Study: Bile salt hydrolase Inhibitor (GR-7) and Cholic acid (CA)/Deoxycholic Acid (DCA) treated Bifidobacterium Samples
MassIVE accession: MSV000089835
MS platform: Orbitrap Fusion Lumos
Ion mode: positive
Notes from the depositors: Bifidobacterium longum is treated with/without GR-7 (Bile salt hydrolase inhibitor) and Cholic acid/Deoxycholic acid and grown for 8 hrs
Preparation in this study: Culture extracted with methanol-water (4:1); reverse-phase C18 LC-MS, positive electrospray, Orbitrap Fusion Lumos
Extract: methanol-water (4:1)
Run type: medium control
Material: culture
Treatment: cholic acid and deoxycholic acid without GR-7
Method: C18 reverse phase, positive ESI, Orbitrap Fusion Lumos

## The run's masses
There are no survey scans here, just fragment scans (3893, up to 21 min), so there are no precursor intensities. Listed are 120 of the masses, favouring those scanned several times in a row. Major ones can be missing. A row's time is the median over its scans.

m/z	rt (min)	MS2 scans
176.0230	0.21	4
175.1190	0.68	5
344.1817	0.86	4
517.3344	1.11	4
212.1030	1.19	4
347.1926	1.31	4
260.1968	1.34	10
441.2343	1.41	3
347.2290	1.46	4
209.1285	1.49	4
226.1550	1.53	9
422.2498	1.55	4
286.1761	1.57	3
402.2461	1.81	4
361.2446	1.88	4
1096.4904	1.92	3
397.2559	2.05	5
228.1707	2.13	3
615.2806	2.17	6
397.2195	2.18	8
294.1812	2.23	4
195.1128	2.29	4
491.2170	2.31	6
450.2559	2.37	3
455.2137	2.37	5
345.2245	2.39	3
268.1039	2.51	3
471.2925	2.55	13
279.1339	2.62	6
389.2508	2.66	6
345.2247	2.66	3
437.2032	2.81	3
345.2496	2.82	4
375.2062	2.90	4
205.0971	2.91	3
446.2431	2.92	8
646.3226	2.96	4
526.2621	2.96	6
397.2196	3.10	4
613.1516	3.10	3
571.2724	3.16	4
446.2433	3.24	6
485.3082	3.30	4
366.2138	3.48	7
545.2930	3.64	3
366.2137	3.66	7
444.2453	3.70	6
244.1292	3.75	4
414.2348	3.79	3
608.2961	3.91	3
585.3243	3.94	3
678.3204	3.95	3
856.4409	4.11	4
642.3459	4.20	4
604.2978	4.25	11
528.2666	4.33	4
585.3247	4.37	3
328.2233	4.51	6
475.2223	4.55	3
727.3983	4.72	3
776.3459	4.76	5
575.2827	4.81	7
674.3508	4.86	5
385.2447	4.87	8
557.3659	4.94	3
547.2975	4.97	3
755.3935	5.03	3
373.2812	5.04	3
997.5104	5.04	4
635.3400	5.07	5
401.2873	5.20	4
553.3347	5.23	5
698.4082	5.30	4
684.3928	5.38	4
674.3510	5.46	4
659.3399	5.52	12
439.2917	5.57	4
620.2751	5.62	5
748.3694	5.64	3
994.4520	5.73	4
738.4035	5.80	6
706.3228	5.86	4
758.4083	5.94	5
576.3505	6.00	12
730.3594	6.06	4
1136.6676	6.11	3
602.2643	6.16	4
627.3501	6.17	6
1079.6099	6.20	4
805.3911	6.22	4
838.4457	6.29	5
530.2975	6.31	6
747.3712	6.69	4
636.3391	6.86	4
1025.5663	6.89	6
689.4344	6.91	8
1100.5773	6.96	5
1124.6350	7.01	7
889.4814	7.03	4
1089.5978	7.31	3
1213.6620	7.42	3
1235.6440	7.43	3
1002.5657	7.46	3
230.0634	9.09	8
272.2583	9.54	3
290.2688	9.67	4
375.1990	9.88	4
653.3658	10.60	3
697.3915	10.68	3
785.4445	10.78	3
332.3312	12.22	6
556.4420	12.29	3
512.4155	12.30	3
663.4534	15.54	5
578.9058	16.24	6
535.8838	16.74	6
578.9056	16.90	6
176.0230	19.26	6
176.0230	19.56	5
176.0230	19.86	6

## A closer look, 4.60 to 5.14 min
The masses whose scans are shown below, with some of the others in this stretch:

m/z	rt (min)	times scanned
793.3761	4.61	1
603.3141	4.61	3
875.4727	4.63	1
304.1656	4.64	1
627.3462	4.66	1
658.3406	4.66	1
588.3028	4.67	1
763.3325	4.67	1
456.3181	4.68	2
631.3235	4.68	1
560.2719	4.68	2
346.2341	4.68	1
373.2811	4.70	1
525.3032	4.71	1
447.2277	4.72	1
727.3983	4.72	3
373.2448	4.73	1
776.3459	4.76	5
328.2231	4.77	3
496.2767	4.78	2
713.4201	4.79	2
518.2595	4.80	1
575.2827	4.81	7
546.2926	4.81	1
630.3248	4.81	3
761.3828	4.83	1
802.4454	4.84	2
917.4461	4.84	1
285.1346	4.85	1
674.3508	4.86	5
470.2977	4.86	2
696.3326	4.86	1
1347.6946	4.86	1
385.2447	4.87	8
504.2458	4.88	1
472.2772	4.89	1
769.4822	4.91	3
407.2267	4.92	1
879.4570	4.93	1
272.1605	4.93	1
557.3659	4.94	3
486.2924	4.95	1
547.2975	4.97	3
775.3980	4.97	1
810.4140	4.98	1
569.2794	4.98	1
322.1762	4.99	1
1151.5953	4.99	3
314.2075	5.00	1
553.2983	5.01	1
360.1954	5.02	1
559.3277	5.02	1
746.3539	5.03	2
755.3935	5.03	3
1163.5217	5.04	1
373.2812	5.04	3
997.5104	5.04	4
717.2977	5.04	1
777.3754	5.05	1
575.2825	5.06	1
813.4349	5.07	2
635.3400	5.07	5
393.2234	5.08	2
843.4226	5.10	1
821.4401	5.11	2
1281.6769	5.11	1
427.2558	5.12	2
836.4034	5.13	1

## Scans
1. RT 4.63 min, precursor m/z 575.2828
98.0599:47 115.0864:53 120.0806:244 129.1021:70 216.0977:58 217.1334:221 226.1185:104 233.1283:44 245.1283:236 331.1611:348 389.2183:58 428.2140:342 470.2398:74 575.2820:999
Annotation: Likely NC(=O)CCC(NC(=O)C1CCCN1C(=O)C1CCCN1C(=O)C(N)Cc1ccccc1)C(=O)NC(CO)C(=O)O or a close isomer (C27H38N6O8, [M+H]+). Estimated probability 0.77.
Fragment ions:
- m/z 98.0599 C5H8NO+
- m/z 115.0864 C5H11N2O+
- m/z 120.0806 C8H10N+
- m/z 129.1021 C6H13N2O+
- m/z 216.0977 C8H14N3O4+
- m/z 217.1334 C13H17N2O+
- m/z 226.1185 C10H16N3O3+
- m/z 233.1283 C13H17N2O2+
- m/z 245.1283 C14H17N2O2+
- m/z 331.1611 C13H23N4O6+
- m/z 389.2183 C20H29N4O4+
- m/z 428.2140 C18H30N5O7+
- m/z 470.2398 C24H32N5O5+
- m/z 575.2820 C27H39N6O8+ (precursor)

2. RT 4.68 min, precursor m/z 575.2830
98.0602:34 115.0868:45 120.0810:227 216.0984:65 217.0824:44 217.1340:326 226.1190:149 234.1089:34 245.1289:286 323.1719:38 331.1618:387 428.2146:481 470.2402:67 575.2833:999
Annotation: Likely NC(=O)CCC(NC(=O)C1CCCN1C(=O)C1CCCN1C(=O)C(N)Cc1ccccc1)C(=O)NC(CO)C(=O)O or a close isomer (C27H38N6O8, [M+H]+). Estimated probability 0.78.
Fragment ions:
- m/z 98.0602 C5H8NO+
- m/z 115.0868 C5H11N2O+
- m/z 120.0810 C8H10N+
- m/z 216.0984 C8H14N3O4+
- m/z 217.1340 C13H17N2O+
- m/z 226.1190 C10H16N3O3+
- m/z 234.1089 C8H16N3O5+
- m/z 245.1289 C14H17N2O2+
- m/z 323.1719 C15H23N4O4+
- m/z 470.2402 C24H32N5O5+
- m/z 575.2833 C27H39N6O8+ (precursor)

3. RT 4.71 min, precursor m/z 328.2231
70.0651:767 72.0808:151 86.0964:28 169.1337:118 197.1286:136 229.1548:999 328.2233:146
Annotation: [M+H]+ of C16H29N3O4; a weak lead is Diprotin B, CC(C)CC(NC(=O)C1CCCN1C(=O)C(N)C(C)C)C(=O)O or something close to it. Estimated probability 0.52.
Fragment ions:
- m/z 70.0651 C4H8N+
- m/z 72.0808 C4H10N+
- m/z 169.1337 C9H17N2O+
- m/z 197.1286 C10H17N2O2+
- m/z 229.1548 C11H21N2O3+
- m/z 328.2233 C16H30N3O4+ (precursor)
Ranked candidates for C16H29N3O4 [M+H]+:
- 0.30 Diprotin B, CC(C)CC(NC(=O)C1CCCN1C(=O)C(N)C(C)C)C(=O)O
- 0.11 CCC(C)C(NC(=O)C1CCCN1C(=O)C(N)C(C)C)C(=O)O
- 0.59 something else

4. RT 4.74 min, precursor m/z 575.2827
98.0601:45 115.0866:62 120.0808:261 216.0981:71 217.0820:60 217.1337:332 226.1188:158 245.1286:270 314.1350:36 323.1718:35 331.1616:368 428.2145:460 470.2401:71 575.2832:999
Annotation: Likely NC(=O)CCC(NC(=O)C1CCCN1C(=O)C1CCCN1C(=O)C(N)Cc1ccccc1)C(=O)NC(CO)C(=O)O or a close isomer (C27H38N6O8, [M+H]+). Estimated probability 0.79.
Fragment ions:
- m/z 98.0601 C5H8NO+
- m/z 115.0866 C5H11N2O+
- m/z 120.0808 C8H10N+
- m/z 216.0981 C8H14N3O4+
- m/z 217.1337 C13H17N2O+
- m/z 226.1188 C10H16N3O3+
- m/z 245.1286 C14H17N2O2+
- m/z 314.1350 C13H20N3O6+
- m/z 323.1718 C15H23N4O4+
- m/z 331.1616 C13H23N4O6+
- m/z 428.2145 C18H30N5O7+
- m/z 470.2401 C24H32N5O5+
- m/z 575.2832 C27H39N6O8+ (precursor)

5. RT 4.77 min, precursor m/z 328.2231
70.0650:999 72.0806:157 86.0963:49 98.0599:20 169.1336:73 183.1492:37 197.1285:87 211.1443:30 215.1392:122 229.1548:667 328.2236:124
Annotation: [M+H]+ of C16H29N3O4; a weak lead is Diprotin B, CC(C)CC(NC(=O)C1CCCN1C(=O)C(N)C(C)C)C(=O)O or something close to it. Estimated probability 0.52.
Fragment ions:
- m/z 70.0650 C4H8N+
- m/z 72.0806 C4H10N+
- m/z 86.0963 C5H12N+
- m/z 169.1336 C9H17N2O+
- m/z 197.1285 C10H17N2O2+
- m/z 215.1392 C10H19N2O3+
- m/z 229.1548 C11H21N2O3+
- m/z 328.2236 C16H30N3O4+ (precursor)
Ranked candidates for C16H29N3O4 [M+H]+:
- 0.30 Diprotin B, CC(C)CC(NC(=O)C1CCCN1C(=O)C(N)C(C)C)C(=O)O
- 0.11 CCC(C)C(NC(=O)C1CCCN1C(=O)C(N)C(C)C)C(=O)O
- 0.59 something else

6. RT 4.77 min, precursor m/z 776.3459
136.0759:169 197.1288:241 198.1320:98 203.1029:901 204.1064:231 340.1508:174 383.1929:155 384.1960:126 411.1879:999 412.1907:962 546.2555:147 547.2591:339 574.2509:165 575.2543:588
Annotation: C35H50N7O13+; most likely C35H49N7O13 as [M+H]+. No structure assigned. Estimated probability 0.86.
Fragment ions:
- m/z 136.0759 C8H10NO+
- m/z 197.1288 C10H17N2O2+
- m/z 383.1929 C17H27N4O6+
- m/z 384.1960 C26H26NO2+
- m/z 411.1879 C18H27N4O7+
- m/z 412.1907 C27H26NO3+
- m/z 574.2509 C27H36N5O9+
- m/z 575.2543 C24H39N4O12+

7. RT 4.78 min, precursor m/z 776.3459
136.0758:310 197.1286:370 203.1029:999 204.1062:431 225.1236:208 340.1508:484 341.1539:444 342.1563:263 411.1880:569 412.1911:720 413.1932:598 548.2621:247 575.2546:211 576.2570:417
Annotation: C35H50N7O13+; most likely C35H49N7O13 as [M+H]+. No structure assigned. Estimated probability 0.89.
Fragment ions:
- m/z 136.0758 C8H10NO+
- m/z 197.1286 C10H17N2O2+
- m/z 225.1236 C11H17N2O3+
- m/z 341.1539 C24H21O2+
- m/z 342.1563 C17H20N5O3+
- m/z 413.1932 C20H25N6O4+
- m/z 575.2546 C24H39N4O12+

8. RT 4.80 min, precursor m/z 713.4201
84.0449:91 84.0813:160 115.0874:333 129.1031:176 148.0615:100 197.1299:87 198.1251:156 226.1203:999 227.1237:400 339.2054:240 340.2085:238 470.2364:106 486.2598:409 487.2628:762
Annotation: Best ion formula, uncertain: C32H57N8O10+. Estimated probability 0.77.
Fragment ions:
- m/z 84.0449 C4H6NO+
- m/z 84.0813 C5H10N+
- m/z 115.0874 C5H11N2O+
- m/z 148.0615 C6H6N5+
- m/z 339.2054 C21H27N2O2+
- m/z 487.2628 C19H35N8O7+

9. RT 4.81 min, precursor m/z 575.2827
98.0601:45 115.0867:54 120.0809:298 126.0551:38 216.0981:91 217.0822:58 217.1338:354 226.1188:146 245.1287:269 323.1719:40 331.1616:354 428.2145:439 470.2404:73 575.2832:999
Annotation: Likely NC(=O)CCC(NC(=O)C1CCCN1C(=O)C1CCCN1C(=O)C(N)Cc1ccccc1)C(=O)NC(CO)C(=O)O or a close isomer (C27H38N6O8, [M+H]+). Estimated probability 0.79.
Fragment ions:
- m/z 98.0601 C5H8NO+
- m/z 115.0867 C5H11N2O+
- m/z 120.0809 C8H10N+
- m/z 126.0551 C6H8NO2+
- m/z 216.0981 C8H14N3O4+
- m/z 217.1338 C13H17N2O+
- m/z 226.1188 C10H16N3O3+
- m/z 245.1287 C14H17N2O2+
- m/z 323.1719 C15H23N4O4+
- m/z 331.1616 C13H23N4O6+
- m/z 575.2832 C27H39N6O8+ (precursor)

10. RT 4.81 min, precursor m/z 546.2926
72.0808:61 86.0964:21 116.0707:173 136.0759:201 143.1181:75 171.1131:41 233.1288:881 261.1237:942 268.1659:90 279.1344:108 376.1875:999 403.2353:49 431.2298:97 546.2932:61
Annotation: [M+H]+ of C27H39N5O7; a weak lead is CC(N)C(=O)NC(C(=O)N1CCCC1C(=O)NC(Cc1ccc(O)cc1)C(=O)N1CCCC1C(=O)O)C(C)C or something close to it. Estimated probability 0.61.
Fragment ions:
- m/z 72.0808 C4H10N+
- m/z 116.0707 C5H10NO2+
- m/z 136.0759 C8H10NO+
- m/z 143.1181 C7H15N2O+
- m/z 171.1131 C8H15N2O2+
- m/z 233.1288 C13H17N2O2+
- m/z 261.1237 C14H17N2O3+
- m/z 268.1659 C13H22N3O3+
- m/z 279.1344 C14H19N2O4+
- m/z 376.1875 C21H28O6+•
- m/z 546.2932 C27H40N5O7+ (precursor)

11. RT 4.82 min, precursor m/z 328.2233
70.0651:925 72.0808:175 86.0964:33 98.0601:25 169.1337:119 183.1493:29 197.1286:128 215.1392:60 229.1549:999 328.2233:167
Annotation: [M+H]+ of C16H29N3O4; a weak lead is Diprotin B, CC(C)CC(NC(=O)C1CCCN1C(=O)C(N)C(C)C)C(=O)O or something close to it. Estimated probability 0.52.
Fragment ions:
- m/z 70.0651 C4H8N+
- m/z 72.0808 C4H10N+
- m/z 169.1337 C9H17N2O+
- m/z 197.1286 C10H17N2O2+
- m/z 215.1392 C10H19N2O3+
- m/z 229.1549 C11H21N2O3+
- m/z 328.2233 C16H30N3O4+ (precursor)
Ranked candidates for C16H29N3O4 [M+H]+:
- 0.30 Diprotin B, CC(C)CC(NC(=O)C1CCCN1C(=O)C(N)C(C)C)C(=O)O
- 0.11 CCC(C)C(NC(=O)C1CCCN1C(=O)C(N)C(C)C)C(=O)O
- 0.59 something else

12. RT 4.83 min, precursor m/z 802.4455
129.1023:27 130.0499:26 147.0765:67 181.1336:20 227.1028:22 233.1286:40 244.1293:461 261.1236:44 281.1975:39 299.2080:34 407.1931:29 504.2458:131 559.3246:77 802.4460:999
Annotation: [M+H]+ of C38H59N9O10; a weak lead is CC(NC(=O)C(N)CCCCN)C(=O)NC(C(=O)N1CCCC1C(=O)NC(Cc1ccc(O)cc1)C(=O)N1CCCC1C(=O)NC(CCC(N)=O)C(=O)O)C(C)C or something close to it. Estimated probability 0.55.
Fragment ions:
- m/z 129.1023 C6H13N2O+
- m/z 130.0499 C5H8NO3+
- m/z 147.0765 C5H11N2O3+
- m/z 181.1336 C10H17N2O+
- m/z 233.1286 C13H17N2O2+
- m/z 261.1236 C14H17N2O3+
- m/z 281.1975 C14H25N4O2+
- m/z 299.2080 C14H27N4O3+
- m/z 802.4460 C38H60N9O10+ (precursor)

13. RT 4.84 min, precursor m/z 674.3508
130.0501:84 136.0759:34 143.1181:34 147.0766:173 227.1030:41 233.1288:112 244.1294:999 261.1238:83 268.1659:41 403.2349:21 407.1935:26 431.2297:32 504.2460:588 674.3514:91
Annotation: [M+H]+ of C32H47N7O9; a weak lead is CC(N)C(=O)NC(C(=O)N1CCCC1C(=O)NC(Cc1ccc(O)cc1)C(=O)N1CCCC1C(=O)NC(CCC(N)=O)C(=O)O)C(C)C or something close to it. Estimated probability 0.52.
Fragment ions:
- m/z 130.0501 C5H8NO3+
- m/z 147.0766 C5H11N2O3+
- m/z 233.1288 C13H17N2O2+
- m/z 261.1238 C14H17N2O3+
- m/z 268.1659 C13H22N3O3+
- m/z 674.3514 C32H48N7O9+ (precursor)

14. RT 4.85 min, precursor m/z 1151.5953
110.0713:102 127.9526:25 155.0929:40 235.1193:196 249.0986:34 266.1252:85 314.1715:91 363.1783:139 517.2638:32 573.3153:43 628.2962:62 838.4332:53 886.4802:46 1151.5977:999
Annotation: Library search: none. No confident formula. Low-mass fragments fit 155.0929 C6H11N4O+, 110.0713 C5H8N3+.

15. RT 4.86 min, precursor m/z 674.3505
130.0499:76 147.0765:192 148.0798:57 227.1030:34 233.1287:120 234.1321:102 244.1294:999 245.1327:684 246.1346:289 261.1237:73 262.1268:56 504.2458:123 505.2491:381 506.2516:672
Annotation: [M+H]+ of C32H47N7O9; a weak lead is CC(N)C(=O)NC(C(=O)N1CCCC1C(=O)NC(Cc1ccc(O)cc1)C(=O)N1CCCC1C(=O)NC(CCC(N)=O)C(=O)O)C(C)C or something close to it. Estimated probability 0.50.
Fragment ions:
- m/z 130.0499 C5H8NO3+
- m/z 147.0765 C5H11N2O3+
- m/z 233.1287 C13H17N2O2+
- m/z 245.1327 C19H17+
- m/z 261.1237 C14H17N2O3+
- m/z 504.2458 C24H34N5O7+
- m/z 505.2491 C19H35N7O9+•
Ranked candidates for C32H47N7O9 [M+H]+:
- 0.35 CC(N)C(=O)NC(C(=O)N1CCCC1C(=O)NC(Cc1ccc(O)cc1)C(=O)N1CCCC1C(=O)NC(CCC(N)=O)C(=O)O)C(C)C
- 0.65 something else

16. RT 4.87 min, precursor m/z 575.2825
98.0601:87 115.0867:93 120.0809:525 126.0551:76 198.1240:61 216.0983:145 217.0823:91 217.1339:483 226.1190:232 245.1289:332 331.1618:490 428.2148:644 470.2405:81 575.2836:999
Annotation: Likely NC(=O)CCC(NC(=O)C1CCCN1C(=O)C1CCCN1C(=O)C(N)Cc1ccccc1)C(=O)NC(CO)C(=O)O or a close isomer (C27H38N6O8, [M+H]+). Estimated probability 0.78.
Fragment ions:
- m/z 98.0601 C5H8NO+
- m/z 115.0867 C5H11N2O+
- m/z 120.0809 C8H10N+
- m/z 126.0551 C6H8NO2+
- m/z 198.1240 C9H16N3O2+
- m/z 216.0983 C8H14N3O4+
- m/z 217.1339 C13H17N2O+
- m/z 226.1190 C10H16N3O3+
- m/z 245.1289 C14H17N2O2+
- m/z 575.2836 C27H39N6O8+ (precursor)

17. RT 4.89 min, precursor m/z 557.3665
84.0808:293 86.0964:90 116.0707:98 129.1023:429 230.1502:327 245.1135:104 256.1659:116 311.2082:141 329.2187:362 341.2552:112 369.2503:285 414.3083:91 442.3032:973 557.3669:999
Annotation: [M+H]+ of C26H48N6O7; a weak lead is CCC(C)C(NC(=O)C(NC(=O)C(CCCCN)NC(=O)C(N)C(C)O)C(C)C)C(=O)N1CCCC1C(=O)O or something close to it. Estimated probability 0.51.
Fragment ions:
- m/z 84.0808 C5H10N+
- m/z 86.0964 C5H12N+
- m/z 116.0707 C5H10NO2+
- m/z 129.1023 C6H13N2O+
- m/z 230.1502 C10H20N3O3+
- m/z 256.1659 C12H22N3O3+
- m/z 311.2082 C15H27N4O3+
- m/z 329.2187 C15H29N4O4+
- m/z 341.2552 C17H33N4O3+
- m/z 557.3669 C26H49N6O7+ (precursor)
Ranked candidates for C26H48N6O7 [M+H]+:
- 0.16 CCC(C)C(NC(=O)C(NC(=O)C(CCCCN)NC(=O)C(N)C(C)O)C(C)C)C(=O)N1CCCC1C(=O)O
- 0.84 something else

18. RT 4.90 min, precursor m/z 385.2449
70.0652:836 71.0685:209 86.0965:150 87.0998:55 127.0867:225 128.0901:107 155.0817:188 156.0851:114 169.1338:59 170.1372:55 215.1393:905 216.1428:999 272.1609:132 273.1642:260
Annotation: C18H33N4O5+; most likely C18H32N4O5 as [M+H]+. No structure assigned. Estimated probability 1.00.
Fragment ions:
- m/z 70.0652 C4H8N+
- m/z 86.0965 C5H12N+
- m/z 127.0867 C6H11N2O+
- m/z 155.0817 C7H11N2O2+
- m/z 169.1338 C9H17N2O+
- m/z 215.1393 C10H19N2O3+
- m/z 272.1609 C12H22N3O4+
Ranked candidates for C18H32N4O5 [M+H]+:
- 0.06 CC(C)CC(N)C(=O)NCC(=O)N1CCCC1C(=O)NC(C(=O)O)C(C)C (in silico)
- 0.04 CCC(C)C(N)C(=O)NCC(=O)N1CCCC1C(=O)NC(C(=O)O)C(C)C (in silico)
- 0.90 something else

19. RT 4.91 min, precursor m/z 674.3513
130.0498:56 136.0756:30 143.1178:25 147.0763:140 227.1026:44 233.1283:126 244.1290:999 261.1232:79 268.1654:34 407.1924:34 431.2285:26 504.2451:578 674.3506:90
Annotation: [M+H]+ of C32H47N7O9; a weak lead is CC(N)C(=O)NC(C(=O)N1CCCC1C(=O)NC(Cc1ccc(O)cc1)C(=O)N1CCCC1C(=O)NC(CCC(N)=O)C(=O)O)C(C)C or something close to it. Estimated probability 0.52.
Fragment ions:
- m/z 130.0498 C5H8NO3+
- m/z 147.0763 C5H11N2O3+
- m/z 227.1026 C10H15N2O4+
- m/z 233.1283 C13H17N2O2+
- m/z 244.1290 C10H18N3O4+
- m/z 261.1232 C14H17N2O3+
- m/z 504.2451 C24H34N5O7+
- m/z 674.3506 C32H48N7O9+ (precursor)

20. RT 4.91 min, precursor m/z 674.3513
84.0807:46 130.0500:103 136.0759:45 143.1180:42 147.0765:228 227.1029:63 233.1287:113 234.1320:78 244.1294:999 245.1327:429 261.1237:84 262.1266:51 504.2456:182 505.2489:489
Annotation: [M+H]+ of C32H47N7O9; a weak lead is CC(N)C(=O)NC(C(=O)N1CCCC1C(=O)NC(Cc1ccc(O)cc1)C(=O)N1CCCC1C(=O)NC(CCC(N)=O)C(=O)O)C(C)C or something close to it. Estimated probability 0.51.
Fragment ions:
- m/z 84.0807 C5H10N+
- m/z 130.0500 C5H8NO3+
- m/z 136.0759 C8H10NO+
- m/z 143.1180 C7H15N2O+
- m/z 147.0765 C5H11N2O3+
- m/z 233.1287 C13H17N2O2+
- m/z 261.1237 C14H17N2O3+
- m/z 504.2456 C24H34N5O7+
- m/z 505.2489 C19H35N7O9+•
Ranked candidates for C32H47N7O9 [M+H]+:
- 0.35 CC(N)C(=O)NC(C(=O)N1CCCC1C(=O)NC(Cc1ccc(O)cc1)C(=O)N1CCCC1C(=O)NC(CCC(N)=O)C(=O)O)C(C)C
- 0.65 something else

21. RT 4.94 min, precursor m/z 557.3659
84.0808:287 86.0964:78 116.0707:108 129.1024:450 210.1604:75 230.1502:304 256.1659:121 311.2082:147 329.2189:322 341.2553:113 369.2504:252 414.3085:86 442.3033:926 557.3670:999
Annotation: [M+H]+ of C26H48N6O7; a weak lead is CCC(C)C(NC(=O)C(NC(=O)C(CCCCN)NC(=O)C(N)C(C)O)C(C)C)C(=O)N1CCCC1C(=O)O or something close to it. Estimated probability 0.51.
Fragment ions:
- m/z 84.0808 C5H10N+
- m/z 86.0964 C5H12N+
- m/z 116.0707 C5H10NO2+
- m/z 129.1024 C6H13N2O+
- m/z 210.1604 C11H20N3O+
- m/z 230.1502 C10H20N3O3+
- m/z 256.1659 C12H22N3O3+
- m/z 311.2082 C15H27N4O3+
- m/z 329.2189 C15H29N4O4+
- m/z 341.2553 C17H33N4O3+
- m/z 369.2504 C20H35NO5+•
- m/z 442.3033 C23H42N2O6+•
- m/z 557.3670 C26H49N6O7+ (precursor)
Ranked candidates for C26H48N6O7 [M+H]+:
- 0.14 CCC(C)C(NC(=O)C(NC(=O)C(CCCCN)NC(=O)C(N)C(C)O)C(C)C)C(=O)N1CCCC1C(=O)O
- 0.86 something else

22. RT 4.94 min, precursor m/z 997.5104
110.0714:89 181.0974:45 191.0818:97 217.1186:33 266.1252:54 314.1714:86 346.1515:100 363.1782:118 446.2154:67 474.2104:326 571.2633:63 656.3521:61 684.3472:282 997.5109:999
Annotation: C46H69N12O13+; most likely C46H68N12O13 as [M+H]+. No structure assigned. Estimated probability 0.71.
Fragment ions:
- m/z 110.0714 C5H8N3+
- m/z 181.0974 C9H13N2O2+
- m/z 191.0818 C10H11N2O2+
- m/z 266.1252 C11H16N5O3+
- m/z 997.5109 C46H69N12O13+ (precursor)
Ranked candidates for C46H68N12O13 [M+H]+:
- 0.08 CC(C)CC(NC(=O)C1CCCN1C(=O)C(CCC(N)=O)NC(=O)C(Cc1cnc[nH]1)NC(=O)C1CCCN1C(=O)C1CCC(=O)N1)C(=O)N1CCCC1C(=O)N1CCCC1C(=O)NC(C(=O)O)C(C)O (in silico)
- 0.03 CCC(C)C(NC(=O)C1CCCN1C(=O)C(CCC(N)=O)NC(=O)C(Cc1cnc[nH]1)NC(=O)C1CCCN1C(=O)C1CCC(=O)N1)C(=O)N1CCCC1C(=O)N1CCCC1C(=O)NC(C(=O)O)C(C)O (in silico)
- 0.89 something else

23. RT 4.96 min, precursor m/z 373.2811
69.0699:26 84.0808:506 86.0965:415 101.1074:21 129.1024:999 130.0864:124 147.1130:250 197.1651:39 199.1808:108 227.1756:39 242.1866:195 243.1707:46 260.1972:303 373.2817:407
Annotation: [M+H]+ of C18H36N4O4; a weak lead is Lys-Ile-Leu, CCC(C)C(NC(=O)C(N)CCCCN)C(=O)NC(CC(C)C)C(=O)O or something close to it. Estimated probability 0.52.
Fragment ions:
- m/z 84.0808 C5H10N+
- m/z 86.0965 C5H12N+
- m/z 129.1024 C6H13N2O+
- m/z 130.0864 C6H12NO2+
- m/z 147.1130 C6H15N2O2+
- m/z 199.1808 C11H23N2O+
- m/z 242.1866 C12H24N3O2+
- m/z 243.1707 C12H23N2O3+
- m/z 260.1972 C12H26N3O3+
- m/z 373.2817 C18H37N4O4+ (precursor)

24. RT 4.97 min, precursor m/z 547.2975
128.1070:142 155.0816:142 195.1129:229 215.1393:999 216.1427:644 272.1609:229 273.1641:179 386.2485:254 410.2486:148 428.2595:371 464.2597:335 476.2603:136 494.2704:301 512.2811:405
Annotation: C24H43N4O10+; most likely C24H42N4O10 as [M+H]+. No structure assigned. This scan alone may not settle the call. Estimated probability 0.71.
Fragment ions:
- m/z 128.1070 C7H14NO+
- m/z 155.0816 C7H11N2O2+
- m/z 195.1129 C10H15N2O2+
- m/z 215.1393 C10H19N2O3+
- m/z 272.1609 C12H22N3O4+
- m/z 273.1641 C21H21+
- m/z 386.2485 C15H36N3O8+
- m/z 410.2486 C17H36N3O8+
- m/z 428.2595 C17H38N3O9+
- m/z 464.2597 C20H38N3O9+
- m/z 476.2603 C21H38N3O9+
- m/z 494.2704 C21H40N3O10+

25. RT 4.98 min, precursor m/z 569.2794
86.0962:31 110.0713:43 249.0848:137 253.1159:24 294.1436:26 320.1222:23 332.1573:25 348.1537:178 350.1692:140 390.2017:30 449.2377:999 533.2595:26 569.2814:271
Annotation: Comes out with scan 24, and the two masses fit one molecule, C24H42N4O10, as [M+H]+ there and [M+Na]+ here. That would make the ion C24H42N4NaO10+.
Fragment ions:
- m/z 110.0713 C5H8N3+
- m/z 249.0848 C10H14N2NaO4+
- m/z 348.1537 C17H25NaO6+•
- m/z 350.1692 C15H25N3NaO5+
- m/z 569.2814 C24H42N4NaO10+ (precursor)

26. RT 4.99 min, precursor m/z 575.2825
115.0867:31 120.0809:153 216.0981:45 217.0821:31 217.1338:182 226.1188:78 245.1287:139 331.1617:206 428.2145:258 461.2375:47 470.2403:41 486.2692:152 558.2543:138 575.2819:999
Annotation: Likely NC(=O)CCC(NC(=O)C1CCCN1C(=O)C1CCCN1C(=O)C(N)Cc1ccccc1)C(=O)NC(CO)C(=O)O or a close isomer (C27H38N6O8, [M+H]+). Estimated probability 0.76.
Fragment ions:
- m/z 115.0867 C5H11N2O+
- m/z 120.0809 C8H10N+
- m/z 216.0981 C8H14N3O4+
- m/z 217.1338 C13H17N2O+
- m/z 226.1188 C10H16N3O3+
- m/z 245.1287 C14H17N2O2+
- m/z 331.1617 C13H23N4O6+
- m/z 470.2403 C24H32N5O5+
- m/z 486.2692 C25H36N5O5+
- m/z 558.2543 C27H36N5O8+
- m/z 575.2819 C27H39N6O8+ (precursor)

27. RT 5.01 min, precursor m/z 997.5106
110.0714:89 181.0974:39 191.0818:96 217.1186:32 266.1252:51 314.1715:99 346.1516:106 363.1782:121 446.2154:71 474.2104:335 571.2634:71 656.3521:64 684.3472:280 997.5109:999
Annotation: C46H69N12O13+; most likely C46H68N12O13 as [M+H]+. No structure assigned. Estimated probability 0.71.
Fragment ions:
- m/z 110.0714 C5H8N3+
- m/z 181.0974 C9H13N2O2+
- m/z 191.0818 C10H11N2O2+
- m/z 266.1252 C11H16N5O3+
- m/z 997.5109 C46H69N12O13+ (precursor)
Ranked candidates for C46H68N12O13 [M+H]+:
- 0.08 CC(C)CC(NC(=O)C1CCCN1C(=O)C(CCC(N)=O)NC(=O)C(Cc1cnc[nH]1)NC(=O)C1CCCN1C(=O)C1CCC(=O)N1)C(=O)N1CCCC1C(=O)N1CCCC1C(=O)NC(C(=O)O)C(C)O (in silico)
- 0.03 CCC(C)C(NC(=O)C1CCCN1C(=O)C(CCC(N)=O)NC(=O)C(Cc1cnc[nH]1)NC(=O)C1CCCN1C(=O)C1CCC(=O)N1)C(=O)N1CCCC1C(=O)N1CCCC1C(=O)NC(C(=O)O)C(C)O (in silico)
- 0.89 something else

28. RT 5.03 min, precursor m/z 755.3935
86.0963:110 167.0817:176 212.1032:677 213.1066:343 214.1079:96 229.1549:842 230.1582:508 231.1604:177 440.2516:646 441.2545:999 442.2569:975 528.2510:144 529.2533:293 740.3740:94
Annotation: Best ion formula, uncertain: C33H55N8O12+. Estimated probability 0.56.
Fragment ions:
- m/z 86.0963 C5H12N+
- m/z 167.0817 C8H11N2O2+
- m/z 212.1032 C9H14N3O3+
- m/z 229.1549 C11H21N2O3+
- m/z 441.2545 C17H37N4O9+
- m/z 528.2510 C19H38N5O12+
- m/z 529.2533 C28H37N2O8+

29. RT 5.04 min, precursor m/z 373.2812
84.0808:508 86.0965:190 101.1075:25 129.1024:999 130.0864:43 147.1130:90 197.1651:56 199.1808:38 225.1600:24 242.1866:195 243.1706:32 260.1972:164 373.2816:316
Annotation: [M+H]+ of C18H36N4O4; a weak lead is Leu-Lys-Leu, CC(C)CC(N)C(=O)NC(CCCCN)C(=O)NC(CC(C)C)C(=O)O or something close to it. Estimated probability 0.52.
Fragment ions:
- m/z 84.0808 C5H10N+
- m/z 86.0965 C5H12N+
- m/z 129.1024 C6H13N2O+
- m/z 130.0864 C6H12NO2+
- m/z 147.1130 C6H15N2O2+
- m/z 197.1651 C11H21N2O+
- m/z 242.1866 C12H24N3O2+
- m/z 260.1972 C12H26N3O3+
- m/z 373.2816 C18H37N4O4+ (precursor)

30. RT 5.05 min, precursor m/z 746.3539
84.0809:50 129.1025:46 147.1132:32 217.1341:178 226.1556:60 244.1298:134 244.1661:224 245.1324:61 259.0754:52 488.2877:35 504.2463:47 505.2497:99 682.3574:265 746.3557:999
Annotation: C35H52N7O9S+; most likely C35H51N7O9S as [M+H]+. No structure assigned. This scan alone may not settle the call. Estimated probability 0.78.
Fragment ions:
- m/z 84.0809 C5H10N+
- m/z 129.1025 C6H13N2O+
- m/z 147.1132 C6H15N2O2+
- m/z 217.1341 C13H17N2O+
- m/z 226.1556 C11H20N3O2+
- m/z 244.1661 C11H22N3O3+
- m/z 504.2463 C33H34N3S+
- m/z 746.3557 C35H52N7O9S+ (precursor)
Ranked candidates for C35H51N7O9S [M+H]+:
- 0.13 CS(=O)CCC(NC(=O)C1CCC(=O)N1)C(=O)N1CCCC1C(=O)NC(Cc1ccccc1)C(=O)N1CCCC1C(=O)NC(CCCCN)C(=O)O (in silico)
- 0.87 something else

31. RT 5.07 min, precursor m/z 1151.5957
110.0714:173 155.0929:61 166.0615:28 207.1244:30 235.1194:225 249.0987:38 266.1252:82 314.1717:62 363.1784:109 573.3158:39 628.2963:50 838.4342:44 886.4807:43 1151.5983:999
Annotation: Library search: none. No confident formula. Low-mass fragments fit 155.0929 C6H11N4O+, 110.0714 C5H8N3+.

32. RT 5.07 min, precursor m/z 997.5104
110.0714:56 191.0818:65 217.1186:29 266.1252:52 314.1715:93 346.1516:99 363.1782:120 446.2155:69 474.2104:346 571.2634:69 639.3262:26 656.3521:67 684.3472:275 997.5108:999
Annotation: C46H69N12O13+; most likely C46H68N12O13 as [M+H]+. No structure assigned. Estimated probability 0.72.
Fragment ions:
- m/z 110.0714 C5H8N3+
- m/z 191.0818 C10H11N2O2+
- m/z 266.1252 C11H16N5O3+
- m/z 997.5108 C46H69N12O13+ (precursor)
Ranked candidates for C46H68N12O13 [M+H]+:
- 0.08 CC(C)CC(NC(=O)C1CCCN1C(=O)C(CCC(N)=O)NC(=O)C(Cc1cnc[nH]1)NC(=O)C1CCCN1C(=O)C1CCC(=O)N1)C(=O)N1CCCC1C(=O)N1CCCC1C(=O)NC(C(=O)O)C(C)O (in silico)
- 0.03 CCC(C)C(NC(=O)C1CCCN1C(=O)C(CCC(N)=O)NC(=O)C(Cc1cnc[nH]1)NC(=O)C1CCCN1C(=O)C1CCC(=O)N1)C(=O)N1CCCC1C(=O)N1CCCC1C(=O)NC(C(=O)O)C(C)O (in silico)
- 0.89 something else

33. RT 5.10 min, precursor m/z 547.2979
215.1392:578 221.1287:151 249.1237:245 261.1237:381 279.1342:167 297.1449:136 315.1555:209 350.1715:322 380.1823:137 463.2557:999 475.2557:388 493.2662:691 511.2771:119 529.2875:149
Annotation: C24H43N4O10+; most likely C24H42N4O10 as [M+H]+. No structure assigned. Estimated probability 0.77.
Fragment ions:
- m/z 215.1392 C10H19N2O3+
- m/z 221.1287 C12H17N2O2+
- m/z 249.1237 C13H17N2O3+
- m/z 261.1237 C14H17N2O3+
- m/z 279.1342 C14H19N2O4+
- m/z 297.1449 C14H21N2O5+
- m/z 315.1555 C14H23N2O6+
- m/z 350.1715 C19H26O6+•
- m/z 380.1823 C20H28O7+•
- m/z 463.2557 C23H35N4O6+
- m/z 475.2557 C24H35N4O6+
- m/z 493.2662 C24H37N4O7+
- m/z 511.2771 C24H39N4O8+
- m/z 529.2875 C24H41N4O9+

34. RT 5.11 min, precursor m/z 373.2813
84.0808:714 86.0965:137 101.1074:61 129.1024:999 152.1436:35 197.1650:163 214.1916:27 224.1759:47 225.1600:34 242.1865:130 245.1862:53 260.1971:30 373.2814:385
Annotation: [M+H]+ of C18H36N4O4; a weak lead is Leu-Lys-Leu, CC(C)CC(N)C(=O)NC(CCCCN)C(=O)NC(CC(C)C)C(=O)O or something close to it. Estimated probability 0.52.
Fragment ions:
- m/z 84.0808 C5H10N+
- m/z 86.0965 C5H12N+
- m/z 101.1074 C5H13N2+
- m/z 129.1024 C6H13N2O+
- m/z 197.1650 C11H21N2O+
- m/z 224.1759 C12H22N3O+
- m/z 242.1865 C12H24N3O2+
- m/z 245.1862 C12H25N2O3+
- m/z 373.2814 C18H37N4O4+ (precursor)

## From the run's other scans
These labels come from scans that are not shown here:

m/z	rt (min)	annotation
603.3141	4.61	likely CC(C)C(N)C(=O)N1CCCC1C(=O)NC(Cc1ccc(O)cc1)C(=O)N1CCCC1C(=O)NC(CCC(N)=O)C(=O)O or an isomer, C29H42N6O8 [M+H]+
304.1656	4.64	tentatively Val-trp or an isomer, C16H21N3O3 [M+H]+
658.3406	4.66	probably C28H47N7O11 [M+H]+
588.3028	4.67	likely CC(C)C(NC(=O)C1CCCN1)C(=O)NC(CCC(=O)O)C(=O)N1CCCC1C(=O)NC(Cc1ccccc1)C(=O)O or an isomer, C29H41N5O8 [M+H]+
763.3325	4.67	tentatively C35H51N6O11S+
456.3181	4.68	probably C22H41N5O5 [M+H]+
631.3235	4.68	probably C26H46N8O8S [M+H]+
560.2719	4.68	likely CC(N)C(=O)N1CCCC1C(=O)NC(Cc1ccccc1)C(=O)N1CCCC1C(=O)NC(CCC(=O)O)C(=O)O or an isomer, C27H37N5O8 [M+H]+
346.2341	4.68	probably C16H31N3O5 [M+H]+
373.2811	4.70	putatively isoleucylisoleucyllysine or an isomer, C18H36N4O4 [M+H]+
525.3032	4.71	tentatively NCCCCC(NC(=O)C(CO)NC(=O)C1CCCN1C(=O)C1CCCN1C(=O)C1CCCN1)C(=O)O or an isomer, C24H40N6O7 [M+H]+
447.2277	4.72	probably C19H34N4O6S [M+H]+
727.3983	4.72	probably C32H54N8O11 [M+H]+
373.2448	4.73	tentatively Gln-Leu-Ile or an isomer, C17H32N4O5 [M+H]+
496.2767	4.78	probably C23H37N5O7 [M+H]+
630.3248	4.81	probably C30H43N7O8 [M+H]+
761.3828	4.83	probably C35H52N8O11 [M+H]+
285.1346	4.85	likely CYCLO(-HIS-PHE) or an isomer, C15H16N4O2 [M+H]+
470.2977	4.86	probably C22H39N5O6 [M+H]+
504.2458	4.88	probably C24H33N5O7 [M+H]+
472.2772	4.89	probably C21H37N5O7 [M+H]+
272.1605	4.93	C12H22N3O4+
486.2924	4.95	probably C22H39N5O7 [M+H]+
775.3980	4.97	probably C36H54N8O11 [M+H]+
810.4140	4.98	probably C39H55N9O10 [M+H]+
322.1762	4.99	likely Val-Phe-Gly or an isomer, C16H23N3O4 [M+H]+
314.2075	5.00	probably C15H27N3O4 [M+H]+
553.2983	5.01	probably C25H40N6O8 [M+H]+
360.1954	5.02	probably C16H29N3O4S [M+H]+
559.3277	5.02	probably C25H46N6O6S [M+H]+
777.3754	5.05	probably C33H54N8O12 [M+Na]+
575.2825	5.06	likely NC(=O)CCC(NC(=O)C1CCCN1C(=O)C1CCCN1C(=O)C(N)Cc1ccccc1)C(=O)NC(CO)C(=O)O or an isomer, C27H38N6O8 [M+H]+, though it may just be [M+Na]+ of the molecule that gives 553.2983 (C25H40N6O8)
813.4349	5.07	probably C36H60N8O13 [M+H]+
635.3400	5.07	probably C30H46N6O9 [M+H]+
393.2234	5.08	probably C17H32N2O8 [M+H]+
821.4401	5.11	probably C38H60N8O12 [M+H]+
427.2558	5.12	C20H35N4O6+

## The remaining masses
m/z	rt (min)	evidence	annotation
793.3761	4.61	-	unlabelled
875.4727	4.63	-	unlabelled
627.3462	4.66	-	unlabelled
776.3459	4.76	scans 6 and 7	probably C35H49N7O13 [M+H]+
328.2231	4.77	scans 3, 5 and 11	tentatively Diprotin B or an isomer, C16H29N3O4 [M+H]+
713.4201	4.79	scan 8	tentatively C32H57N8O10+
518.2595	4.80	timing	probably [M+Na]+ of the molecule that gives 496.2767 (C23H37N5O7)
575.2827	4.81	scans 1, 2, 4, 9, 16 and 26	likely NC(=O)CCC(NC(=O)C1CCCN1C(=O)C1CCCN1C(=O)C(N)Cc1ccccc1)C(=O)NC(CO)C(=O)O or an isomer, C27H38N6O8 [M+H]+
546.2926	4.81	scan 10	tentatively CC(N)C(=O)NC(C(=O)N1CCCC1C(=O)NC(Cc1ccc(O)cc1)C(=O)N1CCCC1C(=O)O)C(C)C or an isomer, C27H39N5O7 [M+H]+
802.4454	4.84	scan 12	tentatively CC(NC(=O)C(N)CCCCN)C(=O)NC(C(=O)N1CCCC1C(=O)NC(Cc1ccc(O)cc1)C(=O)N1CCCC1C(=O)NC(CCC(N)=O)C(=O)O)C(C)C or an isomer, C38H59N9O10 [M+H]+
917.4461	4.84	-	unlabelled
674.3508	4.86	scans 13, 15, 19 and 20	tentatively CC(N)C(=O)NC(C(=O)N1CCCC1C(=O)NC(Cc1ccc(O)cc1)C(=O)N1CCCC1C(=O)NC(CCC(N)=O)C(=O)O)C(C)C or an isomer, C32H47N7O9 [M+H]+
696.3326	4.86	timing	probably [M+Na]+ of the molecule that gives 674.3508 (C32H47N7O9)
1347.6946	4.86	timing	probably [2M+H]+ of the molecule that gives 674.3508 (C32H47N7O9)
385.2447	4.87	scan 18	probably C18H32N4O5 [M+H]+
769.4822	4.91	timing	probably [2M+H]+ of the molecule that gives 385.2447 (C18H32N4O5)
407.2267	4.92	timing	probably [M+Na]+ of the molecule that gives 385.2447 (C18H32N4O5)
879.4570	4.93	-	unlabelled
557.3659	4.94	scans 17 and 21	tentatively CCC(C)C(NC(=O)C(NC(=O)C(CCCCN)NC(=O)C(N)C(C)O)C(C)C)C(=O)N1CCCC1C(=O)O or an isomer, C26H48N6O7 [M+H]+
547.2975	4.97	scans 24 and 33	probably C24H42N4O10 [M+H]+
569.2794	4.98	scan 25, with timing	probably [M+Na]+ of the molecule that gives 547.2975 (C24H42N4O10)
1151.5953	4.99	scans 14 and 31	unlabelled
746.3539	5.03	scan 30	probably C35H51N7O9S [M+H]+
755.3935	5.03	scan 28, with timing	probably [M+H]+ of the molecule that gives 777.3754 (C33H54N8O12)
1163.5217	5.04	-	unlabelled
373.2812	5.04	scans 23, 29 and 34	tentatively Lys-Ile-Leu or an isomer, C18H36N4O4 [M+H]+
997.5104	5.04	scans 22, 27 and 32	probably C46H68N12O13 [M+H]+
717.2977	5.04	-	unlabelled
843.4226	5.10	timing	probably [M+Na]+ of the molecule that gives 821.4401 (C38H60N8O12)
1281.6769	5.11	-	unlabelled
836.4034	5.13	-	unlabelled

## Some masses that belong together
- At 4.78 min, 2 masses probably come from one molecule, C23H37N5O7: 496.2767 [M+H]+ and 518.2595 [M+Na]+.
- At 4.86 min, 3 masses probably come from one molecule, tentatively CC(N)C(=O)NC(C(=O)N1CCCC1C(=O)NC(Cc1ccc(O)cc1)C(=O)N1CCCC1C(=O)NC(CCC(N)=O)C(=O)O)C(C)C or an isomer (C32H47N7O9): 674.3508 [M+H]+, 696.3326 [M+Na]+ and 1347.6946 [2M+H]+.
- At 4.87 min, 3 masses probably come from one molecule, C18H32N4O5: 385.2447 [M+H]+, 407.2267 [M+Na]+ and 769.4822 [2M+H]+.
- At 4.97 min, 2 masses probably come from one molecule, C24H42N4O10: 547.2975 [M+H]+ and 569.2794 [M+Na]+.
- At 5.05 min, 2 masses probably come from one molecule, C33H54N8O12: 777.3754 [M+Na]+ and 755.3935 [M+H]+.
- At 5.11 min, 2 masses probably come from one molecule, C38H60N8O12: 821.4401 [M+H]+ and 843.4226 [M+Na]+.